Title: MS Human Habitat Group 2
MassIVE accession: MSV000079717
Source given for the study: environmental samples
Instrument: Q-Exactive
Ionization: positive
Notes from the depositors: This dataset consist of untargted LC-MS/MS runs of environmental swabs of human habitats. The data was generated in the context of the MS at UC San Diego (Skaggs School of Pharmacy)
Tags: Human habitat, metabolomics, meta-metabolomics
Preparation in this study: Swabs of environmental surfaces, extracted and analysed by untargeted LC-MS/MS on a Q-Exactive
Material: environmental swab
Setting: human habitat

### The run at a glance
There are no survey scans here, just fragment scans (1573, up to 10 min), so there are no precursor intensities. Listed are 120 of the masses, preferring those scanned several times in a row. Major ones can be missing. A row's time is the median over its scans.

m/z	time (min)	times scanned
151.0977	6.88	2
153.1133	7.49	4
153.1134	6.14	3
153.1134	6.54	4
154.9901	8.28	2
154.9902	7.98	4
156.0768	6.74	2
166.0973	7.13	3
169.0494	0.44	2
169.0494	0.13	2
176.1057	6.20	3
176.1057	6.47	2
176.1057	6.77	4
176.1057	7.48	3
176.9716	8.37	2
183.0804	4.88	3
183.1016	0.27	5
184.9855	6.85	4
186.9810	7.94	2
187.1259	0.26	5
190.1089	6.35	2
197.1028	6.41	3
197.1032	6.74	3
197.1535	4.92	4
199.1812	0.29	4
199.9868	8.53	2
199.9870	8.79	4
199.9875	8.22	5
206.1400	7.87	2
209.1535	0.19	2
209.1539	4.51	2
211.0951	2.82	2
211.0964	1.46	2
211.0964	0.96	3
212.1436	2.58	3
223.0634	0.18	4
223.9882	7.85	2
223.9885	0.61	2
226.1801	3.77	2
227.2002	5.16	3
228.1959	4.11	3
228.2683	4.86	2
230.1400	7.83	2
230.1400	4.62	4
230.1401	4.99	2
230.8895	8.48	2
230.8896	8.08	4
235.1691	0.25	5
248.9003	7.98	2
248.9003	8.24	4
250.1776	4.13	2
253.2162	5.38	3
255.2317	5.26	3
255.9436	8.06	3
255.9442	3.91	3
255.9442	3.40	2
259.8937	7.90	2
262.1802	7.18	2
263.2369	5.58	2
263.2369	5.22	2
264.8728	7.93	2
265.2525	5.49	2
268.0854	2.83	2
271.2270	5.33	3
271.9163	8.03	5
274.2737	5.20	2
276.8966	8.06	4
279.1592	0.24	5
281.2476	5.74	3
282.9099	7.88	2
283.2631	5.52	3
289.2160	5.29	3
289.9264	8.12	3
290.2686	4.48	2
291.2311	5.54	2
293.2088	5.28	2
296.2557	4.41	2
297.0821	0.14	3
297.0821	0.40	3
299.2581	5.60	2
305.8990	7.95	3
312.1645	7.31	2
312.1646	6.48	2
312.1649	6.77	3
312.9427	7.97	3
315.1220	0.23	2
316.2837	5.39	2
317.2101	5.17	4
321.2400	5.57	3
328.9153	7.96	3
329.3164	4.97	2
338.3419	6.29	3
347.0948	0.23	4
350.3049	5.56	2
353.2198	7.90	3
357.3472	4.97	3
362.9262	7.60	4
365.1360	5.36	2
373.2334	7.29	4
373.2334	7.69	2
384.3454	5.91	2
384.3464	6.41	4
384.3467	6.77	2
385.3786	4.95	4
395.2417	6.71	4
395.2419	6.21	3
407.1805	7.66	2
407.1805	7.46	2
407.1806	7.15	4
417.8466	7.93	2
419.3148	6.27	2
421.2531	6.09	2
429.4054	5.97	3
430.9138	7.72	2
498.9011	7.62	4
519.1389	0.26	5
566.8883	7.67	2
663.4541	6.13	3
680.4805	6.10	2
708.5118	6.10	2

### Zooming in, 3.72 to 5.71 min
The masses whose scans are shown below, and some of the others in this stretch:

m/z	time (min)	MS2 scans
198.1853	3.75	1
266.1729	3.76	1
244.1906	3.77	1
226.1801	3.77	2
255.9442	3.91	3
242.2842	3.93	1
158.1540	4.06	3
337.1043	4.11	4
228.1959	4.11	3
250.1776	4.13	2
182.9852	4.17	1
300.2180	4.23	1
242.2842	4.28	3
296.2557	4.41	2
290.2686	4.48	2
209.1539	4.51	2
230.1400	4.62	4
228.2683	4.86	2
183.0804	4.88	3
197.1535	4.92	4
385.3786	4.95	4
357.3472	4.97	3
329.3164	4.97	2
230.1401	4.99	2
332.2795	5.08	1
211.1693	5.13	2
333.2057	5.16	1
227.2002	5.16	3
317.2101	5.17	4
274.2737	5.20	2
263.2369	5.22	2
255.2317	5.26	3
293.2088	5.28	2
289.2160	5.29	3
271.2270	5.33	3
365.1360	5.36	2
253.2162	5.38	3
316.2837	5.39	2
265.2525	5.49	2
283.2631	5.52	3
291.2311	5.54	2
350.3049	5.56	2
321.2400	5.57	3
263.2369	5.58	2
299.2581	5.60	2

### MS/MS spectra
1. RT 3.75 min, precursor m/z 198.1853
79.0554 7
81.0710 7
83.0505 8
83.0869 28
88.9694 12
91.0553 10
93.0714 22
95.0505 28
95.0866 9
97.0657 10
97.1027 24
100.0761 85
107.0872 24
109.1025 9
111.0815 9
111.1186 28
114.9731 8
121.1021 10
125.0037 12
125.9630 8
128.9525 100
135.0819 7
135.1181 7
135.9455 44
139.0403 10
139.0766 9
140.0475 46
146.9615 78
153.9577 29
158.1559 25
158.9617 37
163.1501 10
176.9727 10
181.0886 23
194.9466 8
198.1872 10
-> The ion is C12H24NO+. This scan alone may not settle the call. Much of the strong signal is not assigned to this ion.

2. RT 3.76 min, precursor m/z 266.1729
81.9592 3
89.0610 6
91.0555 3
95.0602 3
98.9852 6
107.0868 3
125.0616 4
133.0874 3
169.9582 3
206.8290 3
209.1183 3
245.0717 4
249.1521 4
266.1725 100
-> Best ion formula, uncertain: C13H25NNaO3+. Another ion of the same compound would help confirm this.

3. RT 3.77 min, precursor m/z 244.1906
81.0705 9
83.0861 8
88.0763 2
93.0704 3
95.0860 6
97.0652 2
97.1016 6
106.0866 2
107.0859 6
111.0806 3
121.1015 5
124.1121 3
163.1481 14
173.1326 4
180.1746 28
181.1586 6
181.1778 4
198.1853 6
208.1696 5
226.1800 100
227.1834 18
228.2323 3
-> C13H26NO3+; most likely C13H25NO3 as [M+H]+. No structure assigned.

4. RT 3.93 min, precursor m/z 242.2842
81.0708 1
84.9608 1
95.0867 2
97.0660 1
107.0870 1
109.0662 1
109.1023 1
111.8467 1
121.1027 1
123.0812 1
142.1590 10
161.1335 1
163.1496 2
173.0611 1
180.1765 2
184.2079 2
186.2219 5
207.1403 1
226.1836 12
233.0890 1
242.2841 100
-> The ion is C16H36N+. This scan alone may not settle the call.

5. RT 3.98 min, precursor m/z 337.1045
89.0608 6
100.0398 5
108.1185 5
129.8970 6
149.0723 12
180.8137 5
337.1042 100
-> The ion is C18H18NaO5+. Another ion of the same compound would help confirm this.

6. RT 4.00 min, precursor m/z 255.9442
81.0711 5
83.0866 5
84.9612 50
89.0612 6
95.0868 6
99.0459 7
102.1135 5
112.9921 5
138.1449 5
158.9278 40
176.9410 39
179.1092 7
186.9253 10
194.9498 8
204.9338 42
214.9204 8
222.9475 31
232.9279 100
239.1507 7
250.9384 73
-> Likely inorganic or metal-containing ion. Estimated probability 0.80.

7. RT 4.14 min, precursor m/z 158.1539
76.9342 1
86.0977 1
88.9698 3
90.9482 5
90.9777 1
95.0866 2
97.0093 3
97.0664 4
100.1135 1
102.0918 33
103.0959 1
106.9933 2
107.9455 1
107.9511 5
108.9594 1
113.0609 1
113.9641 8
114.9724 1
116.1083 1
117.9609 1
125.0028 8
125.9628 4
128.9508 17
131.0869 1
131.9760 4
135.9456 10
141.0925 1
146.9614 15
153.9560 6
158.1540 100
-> Best ion formula, uncertain: C9H20NO+.

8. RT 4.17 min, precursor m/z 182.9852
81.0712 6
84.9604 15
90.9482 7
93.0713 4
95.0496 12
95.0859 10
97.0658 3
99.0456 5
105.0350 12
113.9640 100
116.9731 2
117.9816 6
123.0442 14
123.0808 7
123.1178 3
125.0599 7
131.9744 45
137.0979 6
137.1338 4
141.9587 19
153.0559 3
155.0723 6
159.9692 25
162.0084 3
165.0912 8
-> Reads as iron adduct ion (FeC5H7N2O2+). Estimated probability 0.93.

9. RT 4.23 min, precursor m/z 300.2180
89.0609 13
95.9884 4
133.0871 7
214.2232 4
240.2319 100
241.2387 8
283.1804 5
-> Best ion formula, uncertain: C16H30NO4+. This scan alone may not settle the call.

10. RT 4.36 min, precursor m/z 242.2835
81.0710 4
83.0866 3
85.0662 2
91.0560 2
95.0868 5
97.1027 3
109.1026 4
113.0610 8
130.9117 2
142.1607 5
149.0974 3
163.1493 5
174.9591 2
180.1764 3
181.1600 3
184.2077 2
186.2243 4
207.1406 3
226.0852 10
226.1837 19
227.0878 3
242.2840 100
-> Best ion formula, uncertain: C16H36N+.

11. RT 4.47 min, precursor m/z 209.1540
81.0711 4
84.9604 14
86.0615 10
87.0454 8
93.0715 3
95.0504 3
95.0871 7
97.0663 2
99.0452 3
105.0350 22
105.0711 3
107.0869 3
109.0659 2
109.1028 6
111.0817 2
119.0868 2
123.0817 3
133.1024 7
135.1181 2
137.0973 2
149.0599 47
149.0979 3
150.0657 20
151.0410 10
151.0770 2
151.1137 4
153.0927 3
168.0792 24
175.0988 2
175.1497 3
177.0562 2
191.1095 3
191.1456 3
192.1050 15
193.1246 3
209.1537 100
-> The ion is C13H21O2+. This scan alone may not settle the call. Much of the strong signal is not assigned to this ion.

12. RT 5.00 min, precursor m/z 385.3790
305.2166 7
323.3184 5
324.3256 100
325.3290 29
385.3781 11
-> Best ion formula, uncertain: C23H49N2O2+. This scan alone may not settle the call.

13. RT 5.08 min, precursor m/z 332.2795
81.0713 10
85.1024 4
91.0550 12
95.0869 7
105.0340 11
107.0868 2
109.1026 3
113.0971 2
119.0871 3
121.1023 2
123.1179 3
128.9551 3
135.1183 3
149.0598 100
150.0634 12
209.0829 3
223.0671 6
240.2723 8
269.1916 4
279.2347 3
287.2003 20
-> Best ion formula, uncertain: C18H38NO4+. Another ion of the same compound would help confirm this.

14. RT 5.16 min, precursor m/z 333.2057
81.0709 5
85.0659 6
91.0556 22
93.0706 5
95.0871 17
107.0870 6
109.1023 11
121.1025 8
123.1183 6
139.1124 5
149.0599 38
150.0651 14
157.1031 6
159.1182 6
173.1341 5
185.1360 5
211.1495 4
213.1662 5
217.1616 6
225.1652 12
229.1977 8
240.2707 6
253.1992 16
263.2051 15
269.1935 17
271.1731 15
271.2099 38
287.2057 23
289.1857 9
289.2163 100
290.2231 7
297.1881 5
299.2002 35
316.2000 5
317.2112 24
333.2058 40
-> C20H29O4+; most likely C20H28O4 as [M+H]+. No structure assigned.

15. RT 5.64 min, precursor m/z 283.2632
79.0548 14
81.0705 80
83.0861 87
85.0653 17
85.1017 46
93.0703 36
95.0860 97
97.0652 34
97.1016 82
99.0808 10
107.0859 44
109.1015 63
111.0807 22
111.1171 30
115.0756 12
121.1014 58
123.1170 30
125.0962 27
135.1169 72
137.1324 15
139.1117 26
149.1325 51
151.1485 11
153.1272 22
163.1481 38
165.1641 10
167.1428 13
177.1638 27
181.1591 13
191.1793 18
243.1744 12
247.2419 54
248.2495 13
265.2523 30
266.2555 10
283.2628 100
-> C18H35O2+; most likely C18H34O2 as [M+H]+. No structure assigned. Estimated probability 0.87.
Peak assignments: 283.2628 = precursor; 181.1591 = C12H21O+; 167.1428 = C11H19O+; 165.1641 = C12H21+; 153.1272 = C10H17O+; 151.1485 = C11H19+; 149.1325 = C11H17+; 139.1117 = C9H15O+; 137.1324 = C10H17+; 135.1169 = C10H15+; 125.0962 = C8H13O+; 123.1170 = C9H15+; 121.1014 = C9H13+; 115.0756 = C6H11O2+; 111.1171 = C8H15+; 111.0807 = C7H11O+; 109.1015 = C8H13+; 107.0859 = C8H11+; 99.0808 = C6H11O+; 97.1016 = C7H13+; 97.0652 = C6H9O+; 95.0860 = C7H11+; 93.0703 = C7H9+; 85.1017 = C6H13+; 85.0653 = C5H9O+; 83.0861 = C6H11+; 81.0705 = C6H9+; 79.0548 = C6H7+

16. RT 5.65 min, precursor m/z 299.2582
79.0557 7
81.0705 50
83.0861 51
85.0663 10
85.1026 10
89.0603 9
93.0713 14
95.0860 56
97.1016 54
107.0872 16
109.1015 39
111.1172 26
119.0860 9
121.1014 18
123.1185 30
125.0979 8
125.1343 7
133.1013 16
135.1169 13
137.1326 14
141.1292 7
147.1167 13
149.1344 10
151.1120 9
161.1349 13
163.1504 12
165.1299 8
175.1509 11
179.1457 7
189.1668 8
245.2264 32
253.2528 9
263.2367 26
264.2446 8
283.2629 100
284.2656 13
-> C18H35O3+; most likely C18H34O3 as [M+H]+. No structure assigned. Estimated probability 0.79.
Peak assignments: 253.2528 = C17H33O+ (CH2O2 lost); 151.1120 = C10H15O+; 147.1167 = C11H15+; 137.1326 = C10H17+; 135.1169 = C10H15+; 133.1013 = C10H13+; 121.1014 = C9H13+; 119.0860 = C9H11+; 111.1172 = C8H15+; 109.1015 = C8H13+; 97.1016 = C7H13+; 95.0860 = C7H11+; 83.0861 = C6H11+; 81.0705 = C6H9+
Candidates for C18H34O3 [M+H]+, with the chance of each: FA 18:1+1O, CCCCCCCCC1OC1CCCCCCCC(=O)O 0.30; 10-Oxooctadecanoic acid, CCCCCCCCC(=O)CCCCCCCCC(=O)O 0.05; 12-Oxooctadecanoic acid, CCCCCCC(=O)CCCCCCCCCCC(=O)O 0.04; other 0.61

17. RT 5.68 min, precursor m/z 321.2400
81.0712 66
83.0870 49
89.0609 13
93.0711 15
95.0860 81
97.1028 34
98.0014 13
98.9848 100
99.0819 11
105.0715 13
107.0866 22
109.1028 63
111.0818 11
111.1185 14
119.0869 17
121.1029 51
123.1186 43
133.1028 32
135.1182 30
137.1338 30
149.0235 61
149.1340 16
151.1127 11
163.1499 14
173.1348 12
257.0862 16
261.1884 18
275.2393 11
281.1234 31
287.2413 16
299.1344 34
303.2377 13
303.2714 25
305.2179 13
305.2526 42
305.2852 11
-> Comes out with scan 16, and together they fit one molecule, C18H34O3, as [M+H]+ there and [M+Na]+ here. From this scan alone: Fragments with one fitting formula: 95.0860 C7H11+. No confident formula. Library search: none.

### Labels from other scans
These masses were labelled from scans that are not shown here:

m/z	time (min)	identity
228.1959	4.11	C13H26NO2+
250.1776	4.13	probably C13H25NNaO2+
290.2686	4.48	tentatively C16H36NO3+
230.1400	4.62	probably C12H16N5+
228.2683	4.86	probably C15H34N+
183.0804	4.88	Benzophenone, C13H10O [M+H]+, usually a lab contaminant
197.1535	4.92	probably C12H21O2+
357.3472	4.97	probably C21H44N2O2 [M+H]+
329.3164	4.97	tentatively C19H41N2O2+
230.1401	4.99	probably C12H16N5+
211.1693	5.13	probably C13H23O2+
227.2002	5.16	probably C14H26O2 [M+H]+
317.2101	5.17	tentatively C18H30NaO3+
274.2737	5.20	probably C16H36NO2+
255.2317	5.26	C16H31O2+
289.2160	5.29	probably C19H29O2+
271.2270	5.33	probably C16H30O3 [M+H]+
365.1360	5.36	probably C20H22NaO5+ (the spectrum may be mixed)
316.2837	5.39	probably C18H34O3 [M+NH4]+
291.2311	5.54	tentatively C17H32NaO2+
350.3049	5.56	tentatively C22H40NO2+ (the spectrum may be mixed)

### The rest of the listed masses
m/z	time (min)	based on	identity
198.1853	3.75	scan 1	probably C12H24NO+ (the spectrum may be mixed)
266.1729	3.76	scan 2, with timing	probably [M+Na]+ of the molecule that gives 244.1906 (C13H25NO3)
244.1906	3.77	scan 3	probably C13H25NO3 [M+H]+
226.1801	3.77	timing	probably [M+H-H2O]+ of the molecule that gives 244.1906 (C13H25NO3)
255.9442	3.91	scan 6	probably an inorganic or metal-containing ion
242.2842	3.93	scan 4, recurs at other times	probably C16H36N+ (perhaps background, or a peak's tail)
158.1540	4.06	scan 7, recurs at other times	tentatively C9H20NO+ (perhaps background, or a peak's tail)
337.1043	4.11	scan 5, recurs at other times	probably C18H18NaO5+ (perhaps background, or a peak's tail)
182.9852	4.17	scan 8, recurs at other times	probably an iron adduct ion (perhaps background, or a peak's tail)
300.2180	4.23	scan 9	tentatively C16H30NO4+
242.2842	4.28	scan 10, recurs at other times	tentatively C16H36N+ (perhaps background, or a peak's tail)
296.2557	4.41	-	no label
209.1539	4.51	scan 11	probably C13H21O2+ (the spectrum may be mixed)
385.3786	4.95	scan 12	tentatively C23H49N2O2+
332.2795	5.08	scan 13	tentatively C18H38NO4+
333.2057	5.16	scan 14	probably C20H28O4 [M+H]+
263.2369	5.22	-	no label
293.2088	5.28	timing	probably [M+Na]+ of the molecule that gives 271.2270 (C16H30O3)
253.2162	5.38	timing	probably [M+H-H2O]+ of the molecule that gives 271.2270 (C16H30O3)
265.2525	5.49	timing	probably [M+H-H2O]+ of the molecule that gives 283.2631 (C18H34O2)
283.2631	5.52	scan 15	probably C18H34O2 [M+H]+
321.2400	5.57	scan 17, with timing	probably [M+Na]+ of the molecule that gives 299.2581 (C18H34O3)
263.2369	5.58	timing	probably [M+H-2H2O]+ of the molecule that gives 299.2581 (C18H34O3)
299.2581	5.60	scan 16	probably C18H34O3 [M+H]+

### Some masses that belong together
- At 3.77 min, 3 masses probably come from one molecule, C13H25NO3: 244.1906 [M+H]+, 266.1729 [M+Na]+ and 226.1801 [M+H-H2O]+.
- At 5.33 min, 3 masses probably come from one molecule, C16H30O3: 271.2270 [M+H]+, 293.2088 [M+Na]+ and 253.2162 [M+H-H2O]+.
- At 5.52 min, 2 masses probably come from one molecule, C18H34O2: 283.2631 [M+H]+ and 265.2525 [M+H-H2O]+.
- At 5.60 min, 3 masses probably come from one molecule, C18H34O3: 299.2581 [M+H]+, 321.2400 [M+Na]+ and 263.2369 [M+H-2H2O]+.